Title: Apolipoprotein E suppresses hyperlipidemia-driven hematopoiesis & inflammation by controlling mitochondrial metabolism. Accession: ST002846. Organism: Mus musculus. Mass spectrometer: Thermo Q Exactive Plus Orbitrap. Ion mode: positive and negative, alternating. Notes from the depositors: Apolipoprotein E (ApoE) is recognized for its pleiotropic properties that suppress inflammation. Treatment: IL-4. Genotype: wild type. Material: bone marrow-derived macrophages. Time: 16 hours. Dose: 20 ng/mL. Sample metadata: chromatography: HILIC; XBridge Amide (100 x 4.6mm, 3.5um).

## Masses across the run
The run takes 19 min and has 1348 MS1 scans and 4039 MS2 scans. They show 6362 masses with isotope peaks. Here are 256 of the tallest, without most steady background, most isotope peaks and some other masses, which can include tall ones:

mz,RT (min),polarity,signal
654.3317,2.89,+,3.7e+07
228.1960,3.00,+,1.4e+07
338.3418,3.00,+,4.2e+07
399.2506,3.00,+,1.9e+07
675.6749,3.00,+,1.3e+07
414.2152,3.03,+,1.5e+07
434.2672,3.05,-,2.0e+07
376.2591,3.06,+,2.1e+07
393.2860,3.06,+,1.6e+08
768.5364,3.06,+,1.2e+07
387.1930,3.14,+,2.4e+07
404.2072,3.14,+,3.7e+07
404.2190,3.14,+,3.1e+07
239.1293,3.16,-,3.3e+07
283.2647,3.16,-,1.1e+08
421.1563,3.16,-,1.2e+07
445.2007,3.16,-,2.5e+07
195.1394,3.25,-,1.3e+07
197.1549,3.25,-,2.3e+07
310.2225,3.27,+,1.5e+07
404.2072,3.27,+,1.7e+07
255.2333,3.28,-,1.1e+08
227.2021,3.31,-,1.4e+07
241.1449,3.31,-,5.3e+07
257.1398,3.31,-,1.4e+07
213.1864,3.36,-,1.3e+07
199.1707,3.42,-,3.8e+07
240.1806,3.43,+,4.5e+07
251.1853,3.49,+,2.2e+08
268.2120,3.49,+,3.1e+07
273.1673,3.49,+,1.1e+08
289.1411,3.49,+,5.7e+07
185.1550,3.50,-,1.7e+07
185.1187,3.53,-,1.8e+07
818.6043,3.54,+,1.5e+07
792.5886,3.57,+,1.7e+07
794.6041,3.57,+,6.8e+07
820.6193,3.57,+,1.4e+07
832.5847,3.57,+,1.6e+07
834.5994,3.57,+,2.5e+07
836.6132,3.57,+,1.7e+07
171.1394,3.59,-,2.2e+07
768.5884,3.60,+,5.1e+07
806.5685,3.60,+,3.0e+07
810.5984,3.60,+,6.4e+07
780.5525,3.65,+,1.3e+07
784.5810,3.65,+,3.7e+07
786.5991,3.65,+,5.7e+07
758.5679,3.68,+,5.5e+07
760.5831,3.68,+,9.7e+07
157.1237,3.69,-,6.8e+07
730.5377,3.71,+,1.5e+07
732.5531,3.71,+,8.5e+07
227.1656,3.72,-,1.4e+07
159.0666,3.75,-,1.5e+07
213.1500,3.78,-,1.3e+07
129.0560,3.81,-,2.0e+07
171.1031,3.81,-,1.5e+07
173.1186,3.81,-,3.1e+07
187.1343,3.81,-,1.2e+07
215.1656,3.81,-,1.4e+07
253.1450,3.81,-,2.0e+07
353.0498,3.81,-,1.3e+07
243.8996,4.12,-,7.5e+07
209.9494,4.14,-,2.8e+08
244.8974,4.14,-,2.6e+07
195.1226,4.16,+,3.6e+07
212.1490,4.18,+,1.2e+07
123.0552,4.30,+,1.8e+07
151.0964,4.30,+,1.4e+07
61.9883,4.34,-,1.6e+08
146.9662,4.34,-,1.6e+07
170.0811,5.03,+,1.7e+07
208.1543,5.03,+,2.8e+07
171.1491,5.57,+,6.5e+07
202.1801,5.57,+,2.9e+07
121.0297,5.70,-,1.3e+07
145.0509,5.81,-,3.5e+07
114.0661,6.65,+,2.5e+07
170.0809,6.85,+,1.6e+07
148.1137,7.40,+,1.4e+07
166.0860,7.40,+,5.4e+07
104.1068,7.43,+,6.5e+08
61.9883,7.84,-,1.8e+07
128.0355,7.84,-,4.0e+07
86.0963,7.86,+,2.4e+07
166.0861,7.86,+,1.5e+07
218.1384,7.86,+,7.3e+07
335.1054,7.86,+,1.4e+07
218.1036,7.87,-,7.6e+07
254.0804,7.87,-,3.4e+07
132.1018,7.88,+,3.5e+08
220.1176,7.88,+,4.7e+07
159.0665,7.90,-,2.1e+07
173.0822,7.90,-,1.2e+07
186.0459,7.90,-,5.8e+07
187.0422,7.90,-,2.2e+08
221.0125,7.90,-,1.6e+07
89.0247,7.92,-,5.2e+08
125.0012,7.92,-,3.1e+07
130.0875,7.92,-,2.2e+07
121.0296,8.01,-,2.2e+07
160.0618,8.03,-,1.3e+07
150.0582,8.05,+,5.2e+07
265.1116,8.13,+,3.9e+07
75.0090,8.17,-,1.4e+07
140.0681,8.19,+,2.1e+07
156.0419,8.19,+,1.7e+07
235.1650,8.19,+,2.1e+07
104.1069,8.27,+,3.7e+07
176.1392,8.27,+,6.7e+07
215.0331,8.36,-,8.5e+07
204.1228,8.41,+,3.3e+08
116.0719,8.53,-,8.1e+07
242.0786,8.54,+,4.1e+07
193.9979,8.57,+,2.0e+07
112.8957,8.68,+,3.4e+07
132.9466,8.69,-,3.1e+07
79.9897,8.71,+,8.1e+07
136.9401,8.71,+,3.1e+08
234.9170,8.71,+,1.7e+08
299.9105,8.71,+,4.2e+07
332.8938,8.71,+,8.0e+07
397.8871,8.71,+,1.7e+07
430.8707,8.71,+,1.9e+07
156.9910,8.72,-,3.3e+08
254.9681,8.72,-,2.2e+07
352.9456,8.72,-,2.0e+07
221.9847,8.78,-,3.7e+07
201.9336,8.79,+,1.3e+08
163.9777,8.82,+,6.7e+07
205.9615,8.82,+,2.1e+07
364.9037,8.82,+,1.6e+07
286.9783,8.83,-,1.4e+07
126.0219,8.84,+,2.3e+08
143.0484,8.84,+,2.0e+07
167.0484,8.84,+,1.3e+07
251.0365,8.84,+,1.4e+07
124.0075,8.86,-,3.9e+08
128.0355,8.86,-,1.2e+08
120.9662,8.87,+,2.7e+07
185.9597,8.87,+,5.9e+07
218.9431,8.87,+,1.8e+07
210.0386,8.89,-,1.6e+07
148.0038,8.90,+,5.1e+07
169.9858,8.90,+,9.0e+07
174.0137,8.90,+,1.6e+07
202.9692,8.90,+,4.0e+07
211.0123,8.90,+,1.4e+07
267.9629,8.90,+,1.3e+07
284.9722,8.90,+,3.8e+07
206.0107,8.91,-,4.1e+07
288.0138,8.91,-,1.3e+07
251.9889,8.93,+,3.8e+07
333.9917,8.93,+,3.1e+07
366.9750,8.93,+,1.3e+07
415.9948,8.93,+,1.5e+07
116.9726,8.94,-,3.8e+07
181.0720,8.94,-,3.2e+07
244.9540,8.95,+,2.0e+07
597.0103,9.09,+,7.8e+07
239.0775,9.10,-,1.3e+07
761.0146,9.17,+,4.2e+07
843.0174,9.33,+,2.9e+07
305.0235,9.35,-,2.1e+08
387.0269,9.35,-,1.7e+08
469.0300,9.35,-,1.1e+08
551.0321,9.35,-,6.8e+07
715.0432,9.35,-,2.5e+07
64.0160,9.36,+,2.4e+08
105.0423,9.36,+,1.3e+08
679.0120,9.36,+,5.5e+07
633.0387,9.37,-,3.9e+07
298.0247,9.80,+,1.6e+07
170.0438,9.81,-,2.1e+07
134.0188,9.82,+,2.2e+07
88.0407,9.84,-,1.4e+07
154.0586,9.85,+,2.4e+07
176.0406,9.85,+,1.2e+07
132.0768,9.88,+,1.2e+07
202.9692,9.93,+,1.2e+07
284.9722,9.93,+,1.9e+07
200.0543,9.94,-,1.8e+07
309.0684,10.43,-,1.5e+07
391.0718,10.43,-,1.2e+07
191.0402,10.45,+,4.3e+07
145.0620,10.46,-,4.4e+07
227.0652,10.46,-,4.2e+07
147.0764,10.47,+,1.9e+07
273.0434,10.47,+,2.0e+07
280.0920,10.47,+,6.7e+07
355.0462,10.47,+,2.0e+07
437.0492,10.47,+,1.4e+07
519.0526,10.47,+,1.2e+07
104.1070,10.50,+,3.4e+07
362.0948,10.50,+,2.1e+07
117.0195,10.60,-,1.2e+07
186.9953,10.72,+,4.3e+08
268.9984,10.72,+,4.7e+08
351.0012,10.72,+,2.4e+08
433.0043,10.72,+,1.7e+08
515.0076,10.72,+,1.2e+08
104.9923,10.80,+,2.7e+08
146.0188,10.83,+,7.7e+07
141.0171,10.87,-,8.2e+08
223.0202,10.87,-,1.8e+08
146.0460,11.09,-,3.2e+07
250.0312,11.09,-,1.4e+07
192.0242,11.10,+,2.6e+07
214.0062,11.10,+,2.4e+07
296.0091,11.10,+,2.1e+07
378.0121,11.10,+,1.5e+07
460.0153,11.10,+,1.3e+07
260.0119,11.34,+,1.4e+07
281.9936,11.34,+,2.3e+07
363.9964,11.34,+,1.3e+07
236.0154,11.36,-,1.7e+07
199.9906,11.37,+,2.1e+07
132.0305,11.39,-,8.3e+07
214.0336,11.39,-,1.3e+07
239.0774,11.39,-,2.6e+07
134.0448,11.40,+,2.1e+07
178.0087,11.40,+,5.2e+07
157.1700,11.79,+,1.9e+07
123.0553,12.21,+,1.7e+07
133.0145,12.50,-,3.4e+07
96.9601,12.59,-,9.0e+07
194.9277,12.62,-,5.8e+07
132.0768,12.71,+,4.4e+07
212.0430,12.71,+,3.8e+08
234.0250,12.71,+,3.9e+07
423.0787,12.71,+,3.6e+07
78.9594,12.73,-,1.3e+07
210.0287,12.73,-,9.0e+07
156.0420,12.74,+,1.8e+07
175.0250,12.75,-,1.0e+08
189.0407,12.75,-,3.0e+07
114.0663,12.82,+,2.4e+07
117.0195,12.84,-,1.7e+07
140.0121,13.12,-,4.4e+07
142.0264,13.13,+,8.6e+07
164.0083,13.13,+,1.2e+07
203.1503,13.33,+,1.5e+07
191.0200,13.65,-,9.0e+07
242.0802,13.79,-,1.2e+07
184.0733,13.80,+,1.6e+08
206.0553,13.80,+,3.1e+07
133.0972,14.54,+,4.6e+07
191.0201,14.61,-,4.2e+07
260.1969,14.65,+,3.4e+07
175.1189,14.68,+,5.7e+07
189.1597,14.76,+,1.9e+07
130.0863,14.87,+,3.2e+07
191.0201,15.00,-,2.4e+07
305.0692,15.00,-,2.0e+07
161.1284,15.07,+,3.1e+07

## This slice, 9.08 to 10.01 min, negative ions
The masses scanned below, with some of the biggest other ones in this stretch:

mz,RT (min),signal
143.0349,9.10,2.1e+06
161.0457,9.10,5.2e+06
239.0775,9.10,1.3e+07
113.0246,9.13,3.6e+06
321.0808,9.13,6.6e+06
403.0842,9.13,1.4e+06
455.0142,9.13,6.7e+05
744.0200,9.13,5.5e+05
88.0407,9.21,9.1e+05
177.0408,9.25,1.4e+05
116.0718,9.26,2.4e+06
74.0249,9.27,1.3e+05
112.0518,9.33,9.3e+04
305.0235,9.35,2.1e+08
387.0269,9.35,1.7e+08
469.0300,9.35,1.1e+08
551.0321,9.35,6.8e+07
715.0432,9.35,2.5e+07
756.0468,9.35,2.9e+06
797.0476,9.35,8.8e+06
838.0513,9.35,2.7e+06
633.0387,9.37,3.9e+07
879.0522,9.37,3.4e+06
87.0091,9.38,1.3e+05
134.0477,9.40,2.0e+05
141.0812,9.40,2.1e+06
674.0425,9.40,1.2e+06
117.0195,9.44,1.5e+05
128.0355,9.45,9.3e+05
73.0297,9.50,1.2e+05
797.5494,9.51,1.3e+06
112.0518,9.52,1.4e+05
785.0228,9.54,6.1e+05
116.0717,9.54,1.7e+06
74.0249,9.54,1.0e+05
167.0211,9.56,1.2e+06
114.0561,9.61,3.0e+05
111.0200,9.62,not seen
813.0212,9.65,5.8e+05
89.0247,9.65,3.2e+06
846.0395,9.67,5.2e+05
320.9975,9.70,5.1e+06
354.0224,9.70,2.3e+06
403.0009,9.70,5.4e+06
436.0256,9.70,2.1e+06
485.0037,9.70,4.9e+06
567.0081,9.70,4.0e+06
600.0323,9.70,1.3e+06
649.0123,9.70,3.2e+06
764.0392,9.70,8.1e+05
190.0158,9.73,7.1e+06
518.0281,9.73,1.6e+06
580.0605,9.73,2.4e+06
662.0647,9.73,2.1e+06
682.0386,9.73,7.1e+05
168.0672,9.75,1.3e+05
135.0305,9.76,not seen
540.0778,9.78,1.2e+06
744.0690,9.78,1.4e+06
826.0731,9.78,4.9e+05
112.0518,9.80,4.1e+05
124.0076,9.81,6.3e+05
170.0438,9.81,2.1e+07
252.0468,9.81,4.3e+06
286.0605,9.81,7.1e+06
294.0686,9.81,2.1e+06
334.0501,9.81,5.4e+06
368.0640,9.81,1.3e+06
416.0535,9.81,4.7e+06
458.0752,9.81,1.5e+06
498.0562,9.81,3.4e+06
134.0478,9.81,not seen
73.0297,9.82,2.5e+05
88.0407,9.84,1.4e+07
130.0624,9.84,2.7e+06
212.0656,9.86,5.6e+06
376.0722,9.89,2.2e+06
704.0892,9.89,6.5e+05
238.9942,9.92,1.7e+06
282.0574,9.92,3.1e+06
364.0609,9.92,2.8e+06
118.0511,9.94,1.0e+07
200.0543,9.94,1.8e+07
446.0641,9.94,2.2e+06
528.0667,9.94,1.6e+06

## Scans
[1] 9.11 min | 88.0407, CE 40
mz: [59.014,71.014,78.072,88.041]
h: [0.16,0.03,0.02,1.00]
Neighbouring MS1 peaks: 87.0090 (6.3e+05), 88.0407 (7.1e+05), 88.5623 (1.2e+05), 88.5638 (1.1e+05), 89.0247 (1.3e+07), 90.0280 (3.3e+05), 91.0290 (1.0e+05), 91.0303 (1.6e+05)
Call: Precursor loses NH3 to 71.014. Ion C3H6NO2-, likely [M-H]- of C3H7NO2; structure open.

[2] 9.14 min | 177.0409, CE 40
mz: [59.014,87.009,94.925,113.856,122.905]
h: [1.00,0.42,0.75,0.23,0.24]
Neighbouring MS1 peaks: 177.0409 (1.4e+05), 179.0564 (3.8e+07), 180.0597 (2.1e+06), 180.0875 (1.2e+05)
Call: Ion formula C6H9O6-; adduct and structure open.

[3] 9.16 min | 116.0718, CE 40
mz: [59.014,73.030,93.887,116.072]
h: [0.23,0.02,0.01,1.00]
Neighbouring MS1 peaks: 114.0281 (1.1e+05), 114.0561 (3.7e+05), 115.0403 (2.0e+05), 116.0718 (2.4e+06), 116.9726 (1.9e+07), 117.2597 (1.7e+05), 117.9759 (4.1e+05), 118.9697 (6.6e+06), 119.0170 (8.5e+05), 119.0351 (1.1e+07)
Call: Ion formula C5H10NO2-; adduct and structure open.

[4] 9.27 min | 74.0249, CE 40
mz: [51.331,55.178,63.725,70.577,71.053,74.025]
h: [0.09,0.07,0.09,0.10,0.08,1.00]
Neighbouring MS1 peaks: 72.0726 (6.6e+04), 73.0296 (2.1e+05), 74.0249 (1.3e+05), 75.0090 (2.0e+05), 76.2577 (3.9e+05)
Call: Ion formula C2H4NO2-; adduct and structure open. May be an in-source fragment.

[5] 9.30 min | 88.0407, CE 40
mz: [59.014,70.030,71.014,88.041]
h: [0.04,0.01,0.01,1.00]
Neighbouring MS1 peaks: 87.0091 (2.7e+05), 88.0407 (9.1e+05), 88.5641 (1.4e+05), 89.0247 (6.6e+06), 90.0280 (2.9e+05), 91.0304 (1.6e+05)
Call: Precursor loses NH3 to 71.014, H2O to 70.030. Tentatively beta-Alanine, NCCC(=O)O (C3H7NO2, [M-H]-).
Ranked candidates for C3H7NO2 [M-H]-:
  0.68 beta-Alanine, NCCC(=O)O
  0.11 Alanine, CC(N)C(=O)O
  0.07 3-aminoprop-1-ene-1,2-diol, NCC(O)=CO
  0.06 Lactamide, CC(O)C(N)=O
  0.08 something else

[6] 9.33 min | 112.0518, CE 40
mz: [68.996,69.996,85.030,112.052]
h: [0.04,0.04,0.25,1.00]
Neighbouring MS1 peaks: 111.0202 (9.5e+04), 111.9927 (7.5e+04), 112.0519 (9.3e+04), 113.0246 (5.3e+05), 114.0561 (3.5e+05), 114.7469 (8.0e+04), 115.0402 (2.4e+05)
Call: Tentative composition C4H6N3O-.

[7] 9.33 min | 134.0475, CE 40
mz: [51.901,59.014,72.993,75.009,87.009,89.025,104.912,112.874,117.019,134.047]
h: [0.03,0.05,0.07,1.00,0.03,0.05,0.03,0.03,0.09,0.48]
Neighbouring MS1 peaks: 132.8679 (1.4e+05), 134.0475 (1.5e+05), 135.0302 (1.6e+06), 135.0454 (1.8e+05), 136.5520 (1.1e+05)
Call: Tentative composition C5H4N5-. A better scan would help confirm this. Some main peaks are unassigned, so the spectrum may be mixed.

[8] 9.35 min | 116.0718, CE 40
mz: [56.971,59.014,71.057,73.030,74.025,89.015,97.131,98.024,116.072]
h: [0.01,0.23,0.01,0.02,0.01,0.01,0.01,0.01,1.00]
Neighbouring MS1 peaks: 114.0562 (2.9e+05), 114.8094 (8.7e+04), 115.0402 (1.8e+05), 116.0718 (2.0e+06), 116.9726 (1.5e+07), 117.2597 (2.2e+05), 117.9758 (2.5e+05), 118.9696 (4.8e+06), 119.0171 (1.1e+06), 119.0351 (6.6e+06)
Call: Ion formula C5H10NO2-; adduct and structure open. Likely class: Carboxylic acids and derivatives.

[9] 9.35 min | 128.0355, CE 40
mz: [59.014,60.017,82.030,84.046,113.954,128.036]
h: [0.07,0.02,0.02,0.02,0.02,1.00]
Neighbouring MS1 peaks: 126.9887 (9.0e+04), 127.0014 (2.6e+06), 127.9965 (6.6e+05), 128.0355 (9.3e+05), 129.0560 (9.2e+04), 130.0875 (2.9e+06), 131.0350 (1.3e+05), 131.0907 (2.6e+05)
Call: Ion formula C5H6NO3-; adduct and structure open.

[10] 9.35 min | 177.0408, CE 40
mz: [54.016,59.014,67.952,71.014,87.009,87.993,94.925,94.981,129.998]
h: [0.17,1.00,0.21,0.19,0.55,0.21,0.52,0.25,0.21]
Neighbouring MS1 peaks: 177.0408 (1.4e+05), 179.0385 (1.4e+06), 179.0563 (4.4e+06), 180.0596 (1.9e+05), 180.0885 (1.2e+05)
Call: Ion formula C6H9O6-; adduct and structure open.

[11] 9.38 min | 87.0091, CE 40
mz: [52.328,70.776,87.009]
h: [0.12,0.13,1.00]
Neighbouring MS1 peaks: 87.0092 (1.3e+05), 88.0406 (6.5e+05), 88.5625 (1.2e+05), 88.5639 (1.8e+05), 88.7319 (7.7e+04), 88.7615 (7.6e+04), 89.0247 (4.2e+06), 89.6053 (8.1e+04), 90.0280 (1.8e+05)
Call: Ion formula C3H3O3-; adduct and structure open. May be an in-source fragment.

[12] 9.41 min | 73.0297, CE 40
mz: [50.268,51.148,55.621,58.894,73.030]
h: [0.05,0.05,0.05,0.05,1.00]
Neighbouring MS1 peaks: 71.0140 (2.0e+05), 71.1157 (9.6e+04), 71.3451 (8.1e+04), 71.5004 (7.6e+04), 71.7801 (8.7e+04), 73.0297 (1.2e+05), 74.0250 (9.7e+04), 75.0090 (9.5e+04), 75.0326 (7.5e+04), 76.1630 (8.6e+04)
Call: Tentative composition C3H5O2-. May be an in-source fragment.

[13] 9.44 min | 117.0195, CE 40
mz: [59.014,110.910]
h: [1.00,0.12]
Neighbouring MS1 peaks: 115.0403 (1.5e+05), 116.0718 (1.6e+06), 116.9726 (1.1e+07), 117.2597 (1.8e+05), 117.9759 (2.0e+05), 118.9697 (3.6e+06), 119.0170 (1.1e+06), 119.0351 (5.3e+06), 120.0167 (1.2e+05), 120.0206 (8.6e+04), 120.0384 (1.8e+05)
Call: Ion formula C4H5O4-; adduct and structure open. A better scan would help confirm this. The spectrum may be mixed.

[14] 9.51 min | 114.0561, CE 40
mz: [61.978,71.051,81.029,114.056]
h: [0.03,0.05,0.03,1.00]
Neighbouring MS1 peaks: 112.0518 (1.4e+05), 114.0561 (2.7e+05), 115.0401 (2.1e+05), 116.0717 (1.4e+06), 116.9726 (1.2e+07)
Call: Precursor loses HNCO to 71.051. Ion C5H8NO2-, likely [M-H]- of C5H9NO2; structure open.

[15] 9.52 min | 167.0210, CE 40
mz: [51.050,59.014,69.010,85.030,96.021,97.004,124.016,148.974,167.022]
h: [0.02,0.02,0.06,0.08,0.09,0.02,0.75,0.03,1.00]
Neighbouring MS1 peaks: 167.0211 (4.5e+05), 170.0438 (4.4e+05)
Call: [M-H]- of Uric acid (C5H4N4O3); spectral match. O=c1[nH]c(=O)c2[nH]c(=O)[nH]c2[nH]1 No standard was run, so an isomer is possible.

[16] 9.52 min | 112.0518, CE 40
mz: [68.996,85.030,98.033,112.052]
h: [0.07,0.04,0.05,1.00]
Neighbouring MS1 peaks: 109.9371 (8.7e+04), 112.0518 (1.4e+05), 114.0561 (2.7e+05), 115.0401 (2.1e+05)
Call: Ion C4H6N3O-, likely [M-H]- of C4H7N3O; structure open.

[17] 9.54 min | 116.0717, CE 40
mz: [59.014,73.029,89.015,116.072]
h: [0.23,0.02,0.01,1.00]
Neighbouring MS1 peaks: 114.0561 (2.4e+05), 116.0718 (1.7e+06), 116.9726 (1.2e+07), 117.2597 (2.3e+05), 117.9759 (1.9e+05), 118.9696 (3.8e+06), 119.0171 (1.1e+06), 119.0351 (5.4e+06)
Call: Ion formula C5H10NO2-; adduct and structure open. Likely class: Carboxylic acids and derivatives.

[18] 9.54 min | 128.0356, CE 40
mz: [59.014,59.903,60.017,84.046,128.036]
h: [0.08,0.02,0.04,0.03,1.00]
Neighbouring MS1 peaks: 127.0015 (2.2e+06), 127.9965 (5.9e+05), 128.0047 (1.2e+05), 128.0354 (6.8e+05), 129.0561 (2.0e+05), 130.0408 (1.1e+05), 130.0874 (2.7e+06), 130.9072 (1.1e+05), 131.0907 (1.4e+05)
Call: Ion formula C5H6NO3-; adduct and structure open.

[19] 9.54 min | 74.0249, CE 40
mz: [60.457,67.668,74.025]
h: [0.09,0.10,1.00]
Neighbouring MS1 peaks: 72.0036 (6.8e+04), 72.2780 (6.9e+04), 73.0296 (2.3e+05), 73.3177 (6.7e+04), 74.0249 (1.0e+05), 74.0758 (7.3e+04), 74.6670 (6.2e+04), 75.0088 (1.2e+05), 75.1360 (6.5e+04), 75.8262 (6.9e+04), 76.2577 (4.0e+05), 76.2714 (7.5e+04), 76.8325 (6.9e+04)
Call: Ion formula C2H4NO2-; adduct and structure open. May be an in-source fragment.

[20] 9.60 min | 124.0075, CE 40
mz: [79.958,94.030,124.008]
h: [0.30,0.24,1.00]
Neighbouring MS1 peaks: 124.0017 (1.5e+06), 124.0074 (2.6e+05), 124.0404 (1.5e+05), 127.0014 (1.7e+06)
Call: Likely Taurine, NCCS(=O)(=O)O (C2H7NO3S, [M-H]-). Likely class: Organic sulfonic acids and derivatives. The spectrum may be mixed.
Ranked candidates for C2H7NO3S [M-H]-:
  0.74 Taurine, NCCS(=O)(=O)O
  0.04 dimethylsulfamic acid, CN(C)S(=O)(=O)O
  0.22 something else

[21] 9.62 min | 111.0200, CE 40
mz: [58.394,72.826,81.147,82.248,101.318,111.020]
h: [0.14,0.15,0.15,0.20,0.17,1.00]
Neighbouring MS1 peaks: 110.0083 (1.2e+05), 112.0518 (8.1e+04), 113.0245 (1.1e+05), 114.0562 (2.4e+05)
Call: Tentative composition C4H3N2O2-. A better scan would help confirm this.

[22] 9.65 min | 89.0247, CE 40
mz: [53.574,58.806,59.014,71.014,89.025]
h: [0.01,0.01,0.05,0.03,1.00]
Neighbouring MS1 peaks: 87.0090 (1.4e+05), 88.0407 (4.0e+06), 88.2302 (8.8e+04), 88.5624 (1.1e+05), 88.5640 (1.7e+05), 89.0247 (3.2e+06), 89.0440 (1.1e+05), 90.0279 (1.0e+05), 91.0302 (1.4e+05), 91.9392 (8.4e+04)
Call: Precursor loses H2O to 71.014, CH2O to 59.014. Tentatively Glyceraldehyde, O=CC(O)CO or a related isomer (C3H6O3, [M-H]-).

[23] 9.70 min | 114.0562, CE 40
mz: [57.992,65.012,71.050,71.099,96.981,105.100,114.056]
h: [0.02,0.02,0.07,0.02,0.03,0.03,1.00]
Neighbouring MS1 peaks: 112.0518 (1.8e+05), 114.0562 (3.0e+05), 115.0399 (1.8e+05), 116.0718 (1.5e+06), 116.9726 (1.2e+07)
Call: Precursor loses HNCO to 71.050. Ion C5H8NO2-, likely [M-H]- of C5H9NO2; structure open.

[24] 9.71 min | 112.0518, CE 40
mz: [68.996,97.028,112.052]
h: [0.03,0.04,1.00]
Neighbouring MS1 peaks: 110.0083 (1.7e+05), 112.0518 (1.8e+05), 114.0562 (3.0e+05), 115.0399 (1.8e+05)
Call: Ion C4H6N3O-, likely [M-H]- of C4H7N3O; structure open. A better scan would help confirm this.

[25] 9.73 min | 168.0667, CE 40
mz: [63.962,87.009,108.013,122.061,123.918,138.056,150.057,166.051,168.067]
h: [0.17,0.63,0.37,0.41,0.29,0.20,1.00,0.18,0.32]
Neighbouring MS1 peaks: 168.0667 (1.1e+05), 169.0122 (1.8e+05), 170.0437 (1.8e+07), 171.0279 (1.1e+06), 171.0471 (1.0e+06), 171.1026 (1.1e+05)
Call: Ion formula C8H10NO3-; adduct and structure open.

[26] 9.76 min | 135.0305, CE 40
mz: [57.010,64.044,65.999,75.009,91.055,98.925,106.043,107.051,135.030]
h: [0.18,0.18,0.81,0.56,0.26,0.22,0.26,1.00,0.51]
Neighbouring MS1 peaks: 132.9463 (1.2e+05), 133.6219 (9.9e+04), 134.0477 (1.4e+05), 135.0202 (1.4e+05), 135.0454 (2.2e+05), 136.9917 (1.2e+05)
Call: Precursor loses C2H4O2 to 75.009. Tentative composition C4H7O5-. This ion alone may not settle the call.

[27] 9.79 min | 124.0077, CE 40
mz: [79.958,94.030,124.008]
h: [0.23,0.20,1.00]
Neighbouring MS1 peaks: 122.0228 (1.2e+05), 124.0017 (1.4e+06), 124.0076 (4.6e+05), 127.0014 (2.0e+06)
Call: Likely Taurine, NCCS(=O)(=O)O (C2H7NO3S, [M-H]-). Likely class: Organic sulfonic acids and derivatives. The spectrum may be mixed.
Ranked candidates for C2H7NO3S [M-H]-:
  0.74 Taurine, NCCS(=O)(=O)O
  0.04 dimethylsulfamic acid, CN(C)S(=O)(=O)O
  0.22 something else

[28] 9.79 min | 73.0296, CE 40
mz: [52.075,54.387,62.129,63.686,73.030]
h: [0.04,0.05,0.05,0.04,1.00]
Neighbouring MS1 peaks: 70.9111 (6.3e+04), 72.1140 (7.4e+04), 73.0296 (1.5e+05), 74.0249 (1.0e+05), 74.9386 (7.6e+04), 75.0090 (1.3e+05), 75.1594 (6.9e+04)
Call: Tentative composition C3H5O2-. A better scan would help confirm this.

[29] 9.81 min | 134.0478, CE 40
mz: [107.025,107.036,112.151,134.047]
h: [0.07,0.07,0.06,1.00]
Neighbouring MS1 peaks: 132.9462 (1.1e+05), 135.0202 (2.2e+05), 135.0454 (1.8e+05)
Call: Precursor loses HCN to 107.036. Tentatively Adenine, Nc1nc[nH]c2ncnc1-2 (C5H5N5, [M-H]-).

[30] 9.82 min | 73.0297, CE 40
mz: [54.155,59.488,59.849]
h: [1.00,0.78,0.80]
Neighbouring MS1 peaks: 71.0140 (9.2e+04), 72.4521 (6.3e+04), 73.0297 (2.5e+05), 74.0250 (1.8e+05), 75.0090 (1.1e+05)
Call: Tentative composition C3H5O2-. A better scan would help confirm this. Some main peaks are unassigned, so the spectrum may be mixed.

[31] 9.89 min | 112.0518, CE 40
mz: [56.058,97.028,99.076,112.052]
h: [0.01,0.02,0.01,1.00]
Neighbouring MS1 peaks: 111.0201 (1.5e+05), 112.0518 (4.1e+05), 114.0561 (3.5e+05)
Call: Ion C4H6N3O-, likely [M-H]- of C4H7N3O; structure open.
Ranked candidates for C4H7N3O [M-H]-:
  0.11 Creatinine, CN1CC(=O)NC1=N
  0.89 something else

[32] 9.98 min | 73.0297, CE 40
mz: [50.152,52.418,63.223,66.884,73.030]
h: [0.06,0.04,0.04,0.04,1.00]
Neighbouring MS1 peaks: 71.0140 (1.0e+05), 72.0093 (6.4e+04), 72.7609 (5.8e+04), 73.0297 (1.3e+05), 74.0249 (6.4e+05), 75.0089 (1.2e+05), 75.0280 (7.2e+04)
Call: Ion formula C3H5O2-; adduct and structure open. May be an in-source fragment.

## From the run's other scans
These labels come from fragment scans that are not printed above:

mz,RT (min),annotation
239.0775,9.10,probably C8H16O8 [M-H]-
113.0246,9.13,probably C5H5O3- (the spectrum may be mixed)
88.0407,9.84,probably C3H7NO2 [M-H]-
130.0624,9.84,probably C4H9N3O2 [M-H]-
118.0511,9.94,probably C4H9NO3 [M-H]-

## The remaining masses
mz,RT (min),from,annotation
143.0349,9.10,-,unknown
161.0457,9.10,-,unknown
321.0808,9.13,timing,probably [M-H+CH3COONa]- of the molecule that gives 239.0775 (C8H16O8)
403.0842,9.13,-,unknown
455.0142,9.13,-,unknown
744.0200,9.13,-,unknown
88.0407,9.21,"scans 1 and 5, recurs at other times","tentatively beta-Alanine, C3H7NO2 [M-H]- (perhaps background, or a peak's tail)"
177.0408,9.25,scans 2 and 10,C6H9O6-
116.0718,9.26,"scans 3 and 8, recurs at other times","C5H10NO2- (perhaps background, or a peak's tail)"
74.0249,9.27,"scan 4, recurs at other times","probably C2H4NO2- (perhaps background, or a peak's tail)"
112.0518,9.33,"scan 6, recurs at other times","tentatively C4H6N3O- (perhaps background, or a peak's tail)"
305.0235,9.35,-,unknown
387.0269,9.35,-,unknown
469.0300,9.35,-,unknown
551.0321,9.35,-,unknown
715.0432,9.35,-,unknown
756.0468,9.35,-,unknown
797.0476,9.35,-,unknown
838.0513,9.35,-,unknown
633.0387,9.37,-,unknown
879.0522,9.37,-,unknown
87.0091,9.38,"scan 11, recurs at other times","probably C3H3O3- (perhaps background, or a peak's tail)"
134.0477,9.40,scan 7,tentatively C5H4N5- (the spectrum may be mixed)
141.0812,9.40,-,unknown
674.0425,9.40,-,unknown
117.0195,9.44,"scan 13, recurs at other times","probably C4H5O4- (the spectrum may be mixed) (perhaps background, or a peak's tail)"
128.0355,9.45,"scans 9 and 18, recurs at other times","C5H6NO3- (perhaps background, or a peak's tail)"
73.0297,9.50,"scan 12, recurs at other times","tentatively C3H5O2- (perhaps background, or a peak's tail)"
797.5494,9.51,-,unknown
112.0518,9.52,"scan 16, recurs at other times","probably C4H7N3O [M-H]- (perhaps background, or a peak's tail)"
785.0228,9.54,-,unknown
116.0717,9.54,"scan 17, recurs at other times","C5H10NO2- (perhaps background, or a peak's tail)"
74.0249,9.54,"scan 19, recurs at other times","probably C2H4NO2- (perhaps background, or a peak's tail)"
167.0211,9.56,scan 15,"putatively Uric acid, C5H4N4O3 [M-H]-"
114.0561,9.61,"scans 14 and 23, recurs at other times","probably C5H9NO2 [M-H]- (perhaps background, or a peak's tail)"
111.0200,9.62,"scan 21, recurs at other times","tentatively C4H3N2O2- (not in the survey scan, so doubtful) (perhaps background, or a peak's tail)"
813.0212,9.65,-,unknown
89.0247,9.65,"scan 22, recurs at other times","tentatively Glyceraldehyde or an isomer, C3H6O3 [M-H]- (perhaps background, or a peak's tail)"
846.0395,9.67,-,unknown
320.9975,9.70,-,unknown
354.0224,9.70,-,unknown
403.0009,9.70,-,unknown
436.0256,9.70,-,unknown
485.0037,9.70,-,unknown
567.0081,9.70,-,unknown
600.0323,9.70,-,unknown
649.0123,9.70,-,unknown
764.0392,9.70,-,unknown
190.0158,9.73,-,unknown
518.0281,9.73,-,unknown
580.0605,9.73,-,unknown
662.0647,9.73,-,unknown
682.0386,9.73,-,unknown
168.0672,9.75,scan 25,C8H10NO3-
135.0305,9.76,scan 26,"tentatively C4H7O5- (not in the survey scan, so doubtful)"
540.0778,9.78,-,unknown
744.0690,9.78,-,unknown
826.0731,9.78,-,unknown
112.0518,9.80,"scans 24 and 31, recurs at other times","probably C4H7N3O [M-H]- (perhaps background, or a peak's tail)"
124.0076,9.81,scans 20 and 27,"likely Taurine, C2H7NO3S [M-H]- (the spectrum may be mixed)"
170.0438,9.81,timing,probably [M-H+CH3COONa]- of the molecule that gives 88.0407 (C3H7NO2)
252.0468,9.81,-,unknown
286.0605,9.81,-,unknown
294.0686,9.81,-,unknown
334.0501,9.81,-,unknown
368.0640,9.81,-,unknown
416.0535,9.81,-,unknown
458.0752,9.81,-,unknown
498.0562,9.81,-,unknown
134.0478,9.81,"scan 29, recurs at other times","tentatively Adenine, C5H5N5 [M-H]- (not in the survey scan, so doubtful) (perhaps background, or a peak's tail)"
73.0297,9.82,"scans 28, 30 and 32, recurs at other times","tentatively C3H5O2- (perhaps background, or a peak's tail)"
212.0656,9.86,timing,probably [M-H+CH3COONa]- of the molecule that gives 130.0624 (C4H9N3O2)
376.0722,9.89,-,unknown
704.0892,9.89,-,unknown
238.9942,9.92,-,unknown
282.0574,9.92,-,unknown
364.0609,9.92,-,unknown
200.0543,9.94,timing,probably [M-H+CH3COONa]- of the molecule that gives 118.0511 (C4H9NO3)
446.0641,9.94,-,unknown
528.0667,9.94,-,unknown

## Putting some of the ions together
- At 9.10 min, 2 masses probably come from one molecule, C8H16O8: 239.0775 [M-H]- and 321.0808 [M-H+CH3COONa]-.
- At 9.84 min, 2 masses probably come from one molecule, C3H7NO2: 88.0407 [M-H]- and 170.0438 [M-H+CH3COONa]-.
- At 9.84 min, 2 masses probably come from one molecule, C4H9N3O2: 130.0624 [M-H]- and 212.0656 [M-H+CH3COONa]-.
- At 9.94 min, 2 masses probably come from one molecule, C4H9NO3: 118.0511 [M-H]- and 200.0543 [M-H+CH3COONa]-.